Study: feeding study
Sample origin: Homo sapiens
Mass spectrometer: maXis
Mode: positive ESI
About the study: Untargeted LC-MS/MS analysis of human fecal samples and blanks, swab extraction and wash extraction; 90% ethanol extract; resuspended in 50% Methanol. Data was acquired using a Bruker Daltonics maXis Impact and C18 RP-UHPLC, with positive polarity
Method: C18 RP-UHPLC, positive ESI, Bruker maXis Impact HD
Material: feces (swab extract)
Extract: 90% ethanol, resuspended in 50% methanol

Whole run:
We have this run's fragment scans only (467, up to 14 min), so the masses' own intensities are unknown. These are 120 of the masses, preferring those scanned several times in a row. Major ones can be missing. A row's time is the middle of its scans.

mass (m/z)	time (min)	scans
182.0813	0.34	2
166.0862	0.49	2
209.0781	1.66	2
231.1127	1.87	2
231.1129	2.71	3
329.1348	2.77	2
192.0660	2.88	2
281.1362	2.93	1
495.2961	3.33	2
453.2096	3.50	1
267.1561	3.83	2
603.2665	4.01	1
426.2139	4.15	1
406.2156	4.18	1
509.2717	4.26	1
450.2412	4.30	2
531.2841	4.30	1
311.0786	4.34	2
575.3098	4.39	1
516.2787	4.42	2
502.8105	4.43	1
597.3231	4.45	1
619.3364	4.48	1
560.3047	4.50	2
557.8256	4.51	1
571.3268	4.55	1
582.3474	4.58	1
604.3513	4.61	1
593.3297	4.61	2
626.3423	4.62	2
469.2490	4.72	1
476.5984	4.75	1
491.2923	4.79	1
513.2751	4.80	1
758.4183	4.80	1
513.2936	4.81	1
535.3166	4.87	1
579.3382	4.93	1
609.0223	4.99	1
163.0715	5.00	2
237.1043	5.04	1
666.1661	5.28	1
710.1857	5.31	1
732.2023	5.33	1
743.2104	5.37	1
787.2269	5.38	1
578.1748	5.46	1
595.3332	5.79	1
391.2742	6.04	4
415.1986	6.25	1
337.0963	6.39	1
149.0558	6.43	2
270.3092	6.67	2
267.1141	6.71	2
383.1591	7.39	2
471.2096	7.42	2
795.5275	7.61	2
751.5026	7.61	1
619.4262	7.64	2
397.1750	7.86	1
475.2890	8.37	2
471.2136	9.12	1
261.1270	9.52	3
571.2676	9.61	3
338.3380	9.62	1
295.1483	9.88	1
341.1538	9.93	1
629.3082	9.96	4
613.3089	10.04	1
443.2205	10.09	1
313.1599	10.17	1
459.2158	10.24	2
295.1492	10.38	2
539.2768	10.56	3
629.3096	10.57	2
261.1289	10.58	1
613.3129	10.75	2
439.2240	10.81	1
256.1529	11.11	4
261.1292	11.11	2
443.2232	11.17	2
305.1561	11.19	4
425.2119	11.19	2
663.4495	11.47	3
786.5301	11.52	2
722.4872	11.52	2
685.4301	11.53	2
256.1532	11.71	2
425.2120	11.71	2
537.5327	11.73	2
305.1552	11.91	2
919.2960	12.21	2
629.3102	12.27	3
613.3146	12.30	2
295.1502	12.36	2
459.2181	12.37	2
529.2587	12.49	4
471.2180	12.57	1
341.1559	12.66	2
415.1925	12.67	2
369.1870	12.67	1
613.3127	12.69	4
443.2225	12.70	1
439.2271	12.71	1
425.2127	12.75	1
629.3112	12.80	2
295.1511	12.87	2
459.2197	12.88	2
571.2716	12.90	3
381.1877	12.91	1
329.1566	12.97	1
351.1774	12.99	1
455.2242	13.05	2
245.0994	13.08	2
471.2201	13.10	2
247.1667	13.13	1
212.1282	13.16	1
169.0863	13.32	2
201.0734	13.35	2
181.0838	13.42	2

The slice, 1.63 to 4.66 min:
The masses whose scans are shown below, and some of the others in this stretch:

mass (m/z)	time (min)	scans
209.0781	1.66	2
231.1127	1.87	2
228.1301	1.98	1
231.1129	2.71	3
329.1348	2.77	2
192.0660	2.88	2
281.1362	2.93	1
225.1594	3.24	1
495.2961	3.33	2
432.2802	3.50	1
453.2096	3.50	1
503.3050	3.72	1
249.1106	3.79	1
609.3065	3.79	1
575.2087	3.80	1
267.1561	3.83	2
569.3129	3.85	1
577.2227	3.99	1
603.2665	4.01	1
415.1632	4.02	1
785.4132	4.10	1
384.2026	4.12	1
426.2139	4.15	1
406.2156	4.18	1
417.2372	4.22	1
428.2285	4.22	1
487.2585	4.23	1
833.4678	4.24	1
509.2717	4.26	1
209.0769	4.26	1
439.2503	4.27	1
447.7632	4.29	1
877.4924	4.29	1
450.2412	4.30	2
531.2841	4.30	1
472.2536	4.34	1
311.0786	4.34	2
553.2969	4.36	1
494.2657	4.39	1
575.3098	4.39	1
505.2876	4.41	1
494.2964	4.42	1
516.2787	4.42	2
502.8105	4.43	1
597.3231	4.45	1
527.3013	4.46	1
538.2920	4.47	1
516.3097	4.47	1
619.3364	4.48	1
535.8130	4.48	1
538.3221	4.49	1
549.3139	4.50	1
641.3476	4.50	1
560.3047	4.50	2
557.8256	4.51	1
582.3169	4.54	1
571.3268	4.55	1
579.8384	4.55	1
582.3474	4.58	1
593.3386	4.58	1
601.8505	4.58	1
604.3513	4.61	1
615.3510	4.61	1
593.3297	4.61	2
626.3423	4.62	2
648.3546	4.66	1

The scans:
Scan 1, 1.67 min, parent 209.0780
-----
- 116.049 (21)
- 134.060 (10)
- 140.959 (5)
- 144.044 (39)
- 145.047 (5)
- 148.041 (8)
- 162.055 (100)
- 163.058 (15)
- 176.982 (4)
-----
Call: Formula: undetermined. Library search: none.

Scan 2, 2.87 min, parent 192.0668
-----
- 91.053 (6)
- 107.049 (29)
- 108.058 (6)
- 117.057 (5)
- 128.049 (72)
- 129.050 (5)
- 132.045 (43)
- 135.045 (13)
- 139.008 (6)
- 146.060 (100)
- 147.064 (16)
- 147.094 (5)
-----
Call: [M+H]+ of C10H9NO3, probably (2-oxo-2,3-dihydro-1H-indol-3-yl)acetic acid, O=C(O)CC1C(O)=Nc2ccccc21. Likely class: Indoles and derivatives.
Fragment ions: m/z 91.053 C7H7+ benzyl/tropylium; m/z 107.049 C7H7O+ (C3H3NO2 lost); m/z 128.049 C9H6N+ (CH2O2 + H2O lost); m/z 132.045 C8H6NO+ (C2H4O2 lost); m/z 135.045 C8H7O2+ (C2H3NO lost); m/z 146.060 C9H8NO+ (CH2O2 lost)
Chance of each structure for C10H9NO3 [M+H]+: 0.86 (2-oxo-2,3-dihydro-1H-indol-3-yl)acetic acid, O=C(O)CC1C(O)=Nc2ccccc21; 0.14 something else

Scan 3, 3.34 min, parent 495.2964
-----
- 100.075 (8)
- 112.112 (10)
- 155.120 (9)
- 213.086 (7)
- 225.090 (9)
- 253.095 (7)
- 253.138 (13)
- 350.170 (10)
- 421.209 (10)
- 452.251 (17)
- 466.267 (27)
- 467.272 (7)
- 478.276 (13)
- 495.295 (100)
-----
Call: Likely formula C28H38N4O4 ([M+H]+, ion C28H39N4O4+). A better scan would help confirm this.
Fragment ions: m/z 100.075 C5H10NO+; m/z 112.112 C7H14N+; m/z 213.086 C9H13N2O4+; m/z 225.090 C15H13O2+; m/z 421.209 C25H29N2O4+ (C3H10N2 lost); m/z 452.251 C26H34N3O4+ (C2H5N lost); m/z 466.267 C27H36N3O4+ (CH3N lost); m/z 495.295 precursor

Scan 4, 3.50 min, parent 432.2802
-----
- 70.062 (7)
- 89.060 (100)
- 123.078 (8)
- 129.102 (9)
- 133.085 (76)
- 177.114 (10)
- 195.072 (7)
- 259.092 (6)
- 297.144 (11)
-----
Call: [M+NH4]+ of C18H38O10, probably Nonaethylene glycol, OCCOCCOCCOCCOCCOCCOCCOCCOCCO. Likely class: Organooxygen compounds.
Fragment ions: m/z 89.060 C4H9O2+; m/z 133.085 C6H13O3+
Chance of each structure for C18H38O10 [M+NH4]+: 0.84 Nonaethylene glycol, OCCOCCOCCOCCOCCOCCOCCOCCOCCO; 0.16 something else

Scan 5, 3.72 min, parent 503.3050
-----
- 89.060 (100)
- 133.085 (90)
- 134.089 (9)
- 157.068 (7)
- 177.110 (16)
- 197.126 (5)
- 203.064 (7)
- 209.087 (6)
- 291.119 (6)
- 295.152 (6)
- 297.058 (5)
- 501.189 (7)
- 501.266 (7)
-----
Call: [M+H]+ of C22H46O12, probably undecaethylene glycol, OCCOCCOCCOCCOCCOCCOCCOCCOCCOCCOCCO. Likely class: Organooxygen compounds. A better scan would help confirm this.
Fragment ions: m/z 89.060 C4H9O2+; m/z 133.085 C6H13O3+
Chance of each structure for C22H46O12 [M+H]+: 0.87 undecaethylene glycol, OCCOCCOCCOCCOCCOCCOCCOCCOCCOCCOCCO; 0.13 something else

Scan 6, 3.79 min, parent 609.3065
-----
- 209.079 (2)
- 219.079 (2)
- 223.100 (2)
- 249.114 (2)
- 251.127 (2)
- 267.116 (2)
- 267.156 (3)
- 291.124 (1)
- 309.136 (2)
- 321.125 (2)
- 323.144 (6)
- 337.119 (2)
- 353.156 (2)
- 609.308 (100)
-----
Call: Ion formula probably C26H50NaO14+. This ion alone may not settle the call.
Fragment ions: m/z 249.114 C14H17O4+; m/z 291.124 C16H19O5+; m/z 309.136 C16H21O6+; m/z 609.308 precursor

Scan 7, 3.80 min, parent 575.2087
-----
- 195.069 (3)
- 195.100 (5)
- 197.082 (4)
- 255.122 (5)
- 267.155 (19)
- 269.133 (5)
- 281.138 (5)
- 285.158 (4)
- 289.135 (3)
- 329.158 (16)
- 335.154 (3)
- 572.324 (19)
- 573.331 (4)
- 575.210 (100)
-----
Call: Likely formula C27H36O12 ([M+Na]+, ion C27H36NaO12+). This ion alone may not settle the call.
Fragment ions: m/z 267.155 C13H24NaO4+; m/z 575.210 precursor

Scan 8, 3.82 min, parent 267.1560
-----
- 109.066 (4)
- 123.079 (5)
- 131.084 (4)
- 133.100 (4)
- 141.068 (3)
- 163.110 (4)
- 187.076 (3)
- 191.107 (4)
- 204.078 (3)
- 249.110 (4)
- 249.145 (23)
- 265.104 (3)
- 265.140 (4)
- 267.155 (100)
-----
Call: Precursor loses H2O to 249.145. Candidate ion formulas, none certain: C13H24NaO4+ 0.15. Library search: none.

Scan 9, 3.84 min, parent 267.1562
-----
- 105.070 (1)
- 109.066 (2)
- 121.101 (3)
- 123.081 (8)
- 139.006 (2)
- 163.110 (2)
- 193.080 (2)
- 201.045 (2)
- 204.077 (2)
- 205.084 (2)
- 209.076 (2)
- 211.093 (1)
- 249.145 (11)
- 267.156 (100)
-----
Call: Composition C15H23O4+; not identified further. A better scan would help confirm this.

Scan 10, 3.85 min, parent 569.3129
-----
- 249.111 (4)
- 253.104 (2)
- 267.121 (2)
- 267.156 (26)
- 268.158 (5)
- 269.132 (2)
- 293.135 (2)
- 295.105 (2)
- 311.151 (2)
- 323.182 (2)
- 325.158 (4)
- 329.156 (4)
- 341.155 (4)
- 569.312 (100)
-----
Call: [M+Na]+ of C24H50O13, probably dodecaethylene glycol, OCCOCCOCCOCCOCCOCCOCCOCCOCCOCCOCCOCCO. This ion alone may not settle the call.
Fragment ions: m/z 295.105 C11H19O9+; m/z 311.151 C16H23O6+; m/z 569.312 precursor

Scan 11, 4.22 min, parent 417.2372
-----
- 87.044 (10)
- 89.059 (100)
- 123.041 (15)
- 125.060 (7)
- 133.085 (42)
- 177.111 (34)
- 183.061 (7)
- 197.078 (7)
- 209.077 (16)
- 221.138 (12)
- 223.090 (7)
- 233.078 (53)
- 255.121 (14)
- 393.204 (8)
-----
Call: Small ions: 89.059 C4H9O2+, 87.044 C4H7O2+. Formula: undetermined. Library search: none.

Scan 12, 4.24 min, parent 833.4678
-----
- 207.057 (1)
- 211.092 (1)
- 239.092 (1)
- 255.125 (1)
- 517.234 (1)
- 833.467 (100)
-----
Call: Ion formula probably C36H74NaO19+. Likely class: Organooxygen compounds. This ion alone may not settle the call.
Fragment ions: m/z 239.092 C12H15O5+; m/z 833.467 precursor

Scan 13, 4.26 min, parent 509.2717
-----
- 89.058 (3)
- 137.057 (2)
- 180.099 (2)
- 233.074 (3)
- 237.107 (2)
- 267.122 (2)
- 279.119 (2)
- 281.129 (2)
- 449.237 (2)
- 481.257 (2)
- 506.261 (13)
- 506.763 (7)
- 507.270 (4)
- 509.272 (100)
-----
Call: Small ions: 89.058 C4H9O2+. Formula: undetermined. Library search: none.

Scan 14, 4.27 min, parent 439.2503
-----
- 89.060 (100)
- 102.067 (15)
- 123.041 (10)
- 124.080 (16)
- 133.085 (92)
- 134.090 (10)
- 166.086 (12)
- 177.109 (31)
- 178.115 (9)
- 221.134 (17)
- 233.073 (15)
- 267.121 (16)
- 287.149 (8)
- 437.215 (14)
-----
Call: Small ions: 89.060 C4H9O2+. Formula: undetermined. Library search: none.

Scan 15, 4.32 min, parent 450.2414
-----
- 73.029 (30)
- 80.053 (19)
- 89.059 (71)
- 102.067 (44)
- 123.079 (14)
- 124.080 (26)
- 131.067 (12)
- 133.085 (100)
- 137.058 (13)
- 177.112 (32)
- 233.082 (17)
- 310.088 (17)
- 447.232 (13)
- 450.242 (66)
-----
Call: Small ions: 89.059 C4H9O2+, 73.029 C3H5O2+. Formula: undetermined. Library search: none.

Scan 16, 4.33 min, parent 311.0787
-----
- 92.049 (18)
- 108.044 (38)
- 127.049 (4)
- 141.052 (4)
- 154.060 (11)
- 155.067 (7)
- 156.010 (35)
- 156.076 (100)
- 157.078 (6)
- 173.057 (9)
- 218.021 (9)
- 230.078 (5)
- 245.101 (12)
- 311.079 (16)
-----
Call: [M+H]+ of C12H14N4O4S, probably Sulfadimethoxine, COc1cc(NS(=O)(=O)c2ccc(N)cc2)nc(OC)n1. Likely class: Benzene and substituted derivatives.
Fragment ions: m/z 92.049 C6H6N+; m/z 108.044 C6H6NO+; m/z 127.049 C5H7N2O2+; m/z 154.060 C6H8N3O2+; m/z 156.076 C6H10N3O2+; m/z 173.057 C6H9N2O4+; m/z 245.101 C12H13N4O2+ (H2O2S lost); m/z 311.079 precursor
Chance of each structure for C12H14N4O4S [M+H]+: 0.79 Sulfadimethoxine, COc1cc(NS(=O)(=O)c2ccc(N)cc2)nc(OC)n1; 0.09 sulphamoprine, COc1cc(OC)nc(NS(=O)(=O)c2ccc(N)cc2)n1; 0.05 Sulfadoxine, COc1ncnc(NS(=O)(=O)c2ccc(N)cc2)c1OC; 0.07 something else

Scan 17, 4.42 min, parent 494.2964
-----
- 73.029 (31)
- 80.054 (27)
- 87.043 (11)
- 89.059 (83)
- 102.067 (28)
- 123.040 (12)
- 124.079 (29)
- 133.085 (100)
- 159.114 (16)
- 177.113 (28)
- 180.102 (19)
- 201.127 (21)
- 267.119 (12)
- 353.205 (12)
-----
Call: Small ions: 89.059 C4H9O2+, 87.043 C4H7O2+, 73.029 C3H5O2+. Formula: undetermined. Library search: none.

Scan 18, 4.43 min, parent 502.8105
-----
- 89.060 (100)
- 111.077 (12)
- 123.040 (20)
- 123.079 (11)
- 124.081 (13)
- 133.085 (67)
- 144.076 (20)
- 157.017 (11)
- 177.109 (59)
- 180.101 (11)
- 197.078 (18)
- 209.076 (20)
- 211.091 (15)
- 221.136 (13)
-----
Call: Small ions: 89.060 C4H9O2+. Formula: undetermined. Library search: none.

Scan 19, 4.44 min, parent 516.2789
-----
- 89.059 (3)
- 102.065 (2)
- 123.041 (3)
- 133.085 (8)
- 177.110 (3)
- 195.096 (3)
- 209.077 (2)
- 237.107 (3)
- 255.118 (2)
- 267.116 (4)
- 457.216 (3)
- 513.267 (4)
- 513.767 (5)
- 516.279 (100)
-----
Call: Small ions: 89.059 C4H9O2+. Formula: undetermined. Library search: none.

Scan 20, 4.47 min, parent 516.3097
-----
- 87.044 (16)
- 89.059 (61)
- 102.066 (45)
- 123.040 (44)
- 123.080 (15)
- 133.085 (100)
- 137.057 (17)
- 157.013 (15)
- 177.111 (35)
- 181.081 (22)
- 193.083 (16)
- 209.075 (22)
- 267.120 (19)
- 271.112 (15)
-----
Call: Small ions: 89.059 C4H9O2+, 87.044 C4H7O2+. Formula: undetermined. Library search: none.

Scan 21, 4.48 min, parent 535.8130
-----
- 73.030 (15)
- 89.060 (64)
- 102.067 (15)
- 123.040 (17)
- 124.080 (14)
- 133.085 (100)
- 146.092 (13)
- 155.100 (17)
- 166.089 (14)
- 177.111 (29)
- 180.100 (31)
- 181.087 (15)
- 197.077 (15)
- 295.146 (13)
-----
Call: Small ions: 89.060 C4H9O2+, 73.030 C3H5O2+. Formula: undetermined. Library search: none.

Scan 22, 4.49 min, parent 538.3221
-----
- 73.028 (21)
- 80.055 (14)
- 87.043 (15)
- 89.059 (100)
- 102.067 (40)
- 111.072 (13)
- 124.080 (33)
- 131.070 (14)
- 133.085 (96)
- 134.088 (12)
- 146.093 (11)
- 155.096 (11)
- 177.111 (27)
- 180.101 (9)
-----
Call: Small ions: 89.059 C4H9O2+, 87.043 C4H7O2+, 73.028 C3H5O2+. Formula: undetermined. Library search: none.

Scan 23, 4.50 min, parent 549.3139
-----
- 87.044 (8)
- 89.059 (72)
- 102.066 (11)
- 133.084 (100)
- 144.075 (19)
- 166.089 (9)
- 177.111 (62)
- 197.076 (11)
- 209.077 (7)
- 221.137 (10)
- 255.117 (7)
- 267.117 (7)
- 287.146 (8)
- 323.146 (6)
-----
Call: Likely formula C23H48O14 ([M+H]+, ion C23H49O14+).
Fragment ions: m/z 87.044 C4H7O2+; m/z 89.059 C4H9O2+; m/z 133.084 C6H13O3+; m/z 177.111 C8H17O4+; m/z 221.137 C10H21O5+; m/z 287.146 C21H19O+
Chance of each structure for C23H48O14 [M+H]+: 0.17 OCCOCCOCCOCCOCCOC(CO)(CO)OCCOCCOCCOCCOCCO; 0.83 something else

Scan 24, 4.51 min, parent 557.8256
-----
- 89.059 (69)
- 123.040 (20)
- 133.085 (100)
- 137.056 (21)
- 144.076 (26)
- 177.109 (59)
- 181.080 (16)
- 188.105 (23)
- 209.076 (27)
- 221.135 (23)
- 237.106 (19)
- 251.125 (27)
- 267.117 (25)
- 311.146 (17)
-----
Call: Small ions: 144.076 C5H10N3O2+, 89.059 C4H9O2+. Formula: undetermined. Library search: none.

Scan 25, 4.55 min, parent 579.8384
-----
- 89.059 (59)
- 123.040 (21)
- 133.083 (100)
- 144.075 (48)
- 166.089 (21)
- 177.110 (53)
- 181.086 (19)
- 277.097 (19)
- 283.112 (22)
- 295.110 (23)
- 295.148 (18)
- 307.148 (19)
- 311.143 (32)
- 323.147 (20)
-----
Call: Small ions: 144.075 C5H10N3O2+, 89.059 C4H9O2+. Formula: undetermined. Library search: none.

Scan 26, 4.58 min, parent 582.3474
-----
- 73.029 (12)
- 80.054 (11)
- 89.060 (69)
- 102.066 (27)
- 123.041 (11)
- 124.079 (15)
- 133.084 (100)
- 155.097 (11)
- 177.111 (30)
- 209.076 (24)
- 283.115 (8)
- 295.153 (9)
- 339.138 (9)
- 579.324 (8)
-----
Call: Small ions: 89.060 C4H9O2+, 73.029 C3H5O2+. Formula: undetermined. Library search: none.

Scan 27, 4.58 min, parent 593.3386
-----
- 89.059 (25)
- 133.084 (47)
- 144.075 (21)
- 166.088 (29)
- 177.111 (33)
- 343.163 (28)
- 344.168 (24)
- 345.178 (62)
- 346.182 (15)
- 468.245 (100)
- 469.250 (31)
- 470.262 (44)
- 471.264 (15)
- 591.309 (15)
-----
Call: Likely formula C33H44N4O6 ([M+H]+, ion C33H45N4O6+). Likely class: Tetrapyrroles and derivatives. A better scan would help confirm this.
Fragment ions: m/z 144.075 C5H10N3O2+; m/z 166.088 C9H12NO2+; m/z 468.245 C26H34N3O5+; m/z 470.262 C26H36N3O5+
Chance of each structure for C33H44N4O6 [M+H]+: 0.10 CCC1=C(C)C(=O)NC1CC1=NC(=Cc2[nH]c(CC3NC(=O)C(CC)C3C)c(C)c2CCC(=O)O)C(CCC(=O)O)=C1C (in silico); 0.03 CCC=C(C)C(Cc1[nH]c(C=C2N=C(CC3NC(=O)C(C)=C3CC)C(C)=C2CCC(=O)O)c(CCC(=O)O)c1C)NC=O; 0.87 something else

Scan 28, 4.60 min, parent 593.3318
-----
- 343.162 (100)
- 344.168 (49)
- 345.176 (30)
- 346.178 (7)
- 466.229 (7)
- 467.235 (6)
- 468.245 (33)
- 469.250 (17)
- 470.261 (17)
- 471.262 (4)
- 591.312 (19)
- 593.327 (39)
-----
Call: Likely formula C33H44N4O6 ([M+H]+, ion C33H45N4O6+). Likely class: Tetrapyrroles and derivatives.
Fragment ions: m/z 345.176 C14H25N4O6+; m/z 466.229 C26H32N3O5+; m/z 467.235 C30H31N2O3+; m/z 468.245 C26H34N3O5+; m/z 469.250 C30H33N2O3+; m/z 470.261 C26H36N3O5+; m/z 593.327 precursor
Chance of each structure for C33H44N4O6 [M+H]+: 0.12 CCC1=C(C)C(=O)NC1CC1=NC(=Cc2[nH]c(CC3NC(=O)C(CC)C3C)c(C)c2CCC(=O)O)C(CCC(=O)O)=C1C (in silico); 0.04 CCC=C(C)C(Cc1[nH]c(C=C2N=C(CC3NC(=O)C(C)=C3CC)C(C)=C2CCC(=O)O)c(CCC(=O)O)c1C)NC=O; 0.84 something else

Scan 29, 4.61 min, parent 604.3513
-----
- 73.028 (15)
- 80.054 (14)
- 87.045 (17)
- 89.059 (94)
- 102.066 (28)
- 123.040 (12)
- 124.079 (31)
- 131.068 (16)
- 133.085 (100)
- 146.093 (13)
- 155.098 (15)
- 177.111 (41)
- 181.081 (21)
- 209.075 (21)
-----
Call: Small ions: 89.059 C4H9O2+, 87.045 C4H7O2+, 73.028 C3H5O2+. Formula: undetermined. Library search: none.

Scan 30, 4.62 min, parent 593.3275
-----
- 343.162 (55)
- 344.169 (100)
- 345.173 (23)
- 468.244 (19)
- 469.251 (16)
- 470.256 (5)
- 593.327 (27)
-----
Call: Likely formula C33H44N4O6 ([M+H]+, ion C33H45N4O6+). Likely class: Tetrapyrroles and derivatives.
Fragment ions: m/z 469.251 C30H33N2O3+; m/z 593.327 precursor
Chance of each structure for C33H44N4O6 [M+H]+: 0.16 CCC1=C(C)C(Cc2[nH]c(C=C3N=C(CC4NC(=O)C(C)C4CC)C(C)=C3CCC(=O)O)c(CCC(=O)O)c2C)NC1=O (in silico); 0.84 something else

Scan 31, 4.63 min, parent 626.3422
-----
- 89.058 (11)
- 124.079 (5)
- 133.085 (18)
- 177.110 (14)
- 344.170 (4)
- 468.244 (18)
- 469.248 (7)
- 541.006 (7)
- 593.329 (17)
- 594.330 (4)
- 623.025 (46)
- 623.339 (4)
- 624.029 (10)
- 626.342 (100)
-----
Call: Small ions: 89.058 C4H9O2+. Formula: undetermined. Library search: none.

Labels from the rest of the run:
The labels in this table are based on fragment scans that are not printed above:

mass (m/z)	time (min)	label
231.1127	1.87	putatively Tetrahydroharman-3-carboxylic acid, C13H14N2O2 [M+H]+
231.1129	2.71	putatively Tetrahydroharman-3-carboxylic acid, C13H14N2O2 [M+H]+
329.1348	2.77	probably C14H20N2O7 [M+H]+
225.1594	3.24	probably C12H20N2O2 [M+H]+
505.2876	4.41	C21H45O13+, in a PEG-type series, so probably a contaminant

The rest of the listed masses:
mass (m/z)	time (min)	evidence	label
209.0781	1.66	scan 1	unlabelled
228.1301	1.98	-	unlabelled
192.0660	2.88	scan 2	likely (2-oxo-2,3-dihydro-1H-indol-3-yl)acetic acid, C10H9NO3 [M+H]+
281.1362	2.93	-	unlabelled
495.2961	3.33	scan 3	probably C28H38N4O4 [M+H]+
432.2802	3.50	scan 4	likely Nonaethylene glycol, C18H38O10 [M+NH4]+, usually a lab contaminant
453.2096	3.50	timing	probably [M+K]+ of the molecule that gives 432.2802 (likely Nonaethylene glycol), usually a lab contaminant
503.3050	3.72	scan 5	likely undecaethylene glycol, C22H46O12 [M+H]+, usually a lab contaminant
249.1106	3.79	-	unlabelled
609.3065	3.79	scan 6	tentatively C26H50NaO14+
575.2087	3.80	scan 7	probably C27H36O12 [M+Na]+
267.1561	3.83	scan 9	probably C15H23O4+
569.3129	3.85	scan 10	likely dodecaethylene glycol, C24H50O13 [M+Na]+, usually a lab contaminant
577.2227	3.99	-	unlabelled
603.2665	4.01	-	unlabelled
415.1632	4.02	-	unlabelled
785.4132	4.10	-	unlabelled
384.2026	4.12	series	probably a PEG-type polymer or detergent, one of a series with steps of C2H4O
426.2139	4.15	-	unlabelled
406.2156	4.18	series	probably a PEG-type polymer or detergent, one of a series with steps of C2H4O
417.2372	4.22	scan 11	unlabelled
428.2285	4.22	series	probably a PEG-type polymer or detergent, one of a series with steps of C2H4O
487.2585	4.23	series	probably a PEG-type polymer or detergent, one of a series with steps of C2H4O
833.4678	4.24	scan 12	tentatively C36H74NaO19+
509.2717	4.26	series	probably a PEG-type polymer or detergent, one of a series with steps of C2H4O
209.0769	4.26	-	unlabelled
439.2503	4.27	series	probably a PEG-type polymer or detergent, one of a series with steps of C2H4O
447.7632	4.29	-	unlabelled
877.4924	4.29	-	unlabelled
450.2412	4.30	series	probably a PEG-type polymer or detergent, one of a series with steps of C2H4O
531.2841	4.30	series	probably a PEG-type polymer or detergent, one of a series with steps of C2H4O
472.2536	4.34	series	probably a PEG-type polymer or detergent, one of a series with steps of C2H4O
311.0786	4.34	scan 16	likely Sulfadimethoxine, C12H14N4O4S [M+H]+, often an added standard
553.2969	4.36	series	probably a PEG-type polymer or detergent, one of a series with steps of C2H4O
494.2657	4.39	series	probably a PEG-type polymer or detergent, one of a series with steps of C2H4O
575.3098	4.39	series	probably a PEG-type polymer or detergent, one of a series with steps of C2H4O
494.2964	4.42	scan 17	unlabelled
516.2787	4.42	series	probably a PEG-type polymer or detergent, one of a series with steps of C2H4O
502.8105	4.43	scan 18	unlabelled
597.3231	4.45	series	probably a PEG-type polymer or detergent, one of a series with steps of C2H4O
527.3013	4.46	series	probably a PEG-type polymer or detergent, one of a series with steps of C2H4O
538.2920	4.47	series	probably a PEG-type polymer or detergent, one of a series with steps of C2H4O
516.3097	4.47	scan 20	unlabelled
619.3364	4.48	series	probably a PEG-type polymer or detergent, one of a series with steps of C2H4O
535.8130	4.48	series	probably a PEG-type polymer or detergent, one of a series with steps of C2H4O
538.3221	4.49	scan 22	unlabelled
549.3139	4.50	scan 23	probably C23H48O14 [M+H]+, in a PEG-type series, so probably a contaminant
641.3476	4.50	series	probably a PEG-type polymer or detergent, one of a series with steps of C2H4O
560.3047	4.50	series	probably a PEG-type polymer or detergent, one of a series with steps of C2H4O
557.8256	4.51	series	probably a PEG-type polymer or detergent, one of a series with steps of C2H4O
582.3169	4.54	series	probably a PEG-type polymer or detergent, one of a series with steps of C2H4O
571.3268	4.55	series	probably a PEG-type polymer or detergent, one of a series with steps of C2H4O
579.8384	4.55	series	probably a PEG-type polymer or detergent, one of a series with steps of C2H4O
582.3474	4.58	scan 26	unlabelled
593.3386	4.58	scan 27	probably C33H44N4O6 [M+H]+
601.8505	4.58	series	probably a PEG-type polymer or detergent, one of a series with steps of C2H4O
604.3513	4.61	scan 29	unlabelled
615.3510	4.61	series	probably a PEG-type polymer or detergent, one of a series with steps of C2H4O
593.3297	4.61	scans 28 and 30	probably C33H44N4O6 [M+H]+
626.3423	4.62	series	probably a PEG-type polymer or detergent, one of a series with steps of C2H4O
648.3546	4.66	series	probably a PEG-type polymer or detergent, one of a series with steps of C2H4O

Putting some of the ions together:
- At 3.50 min, 2 masses probably come from one molecule, likely Nonaethylene glycol (C18H38O10), usually a lab contaminant: 432.2802 [M+NH4]+ and 453.2096 [M+K]+.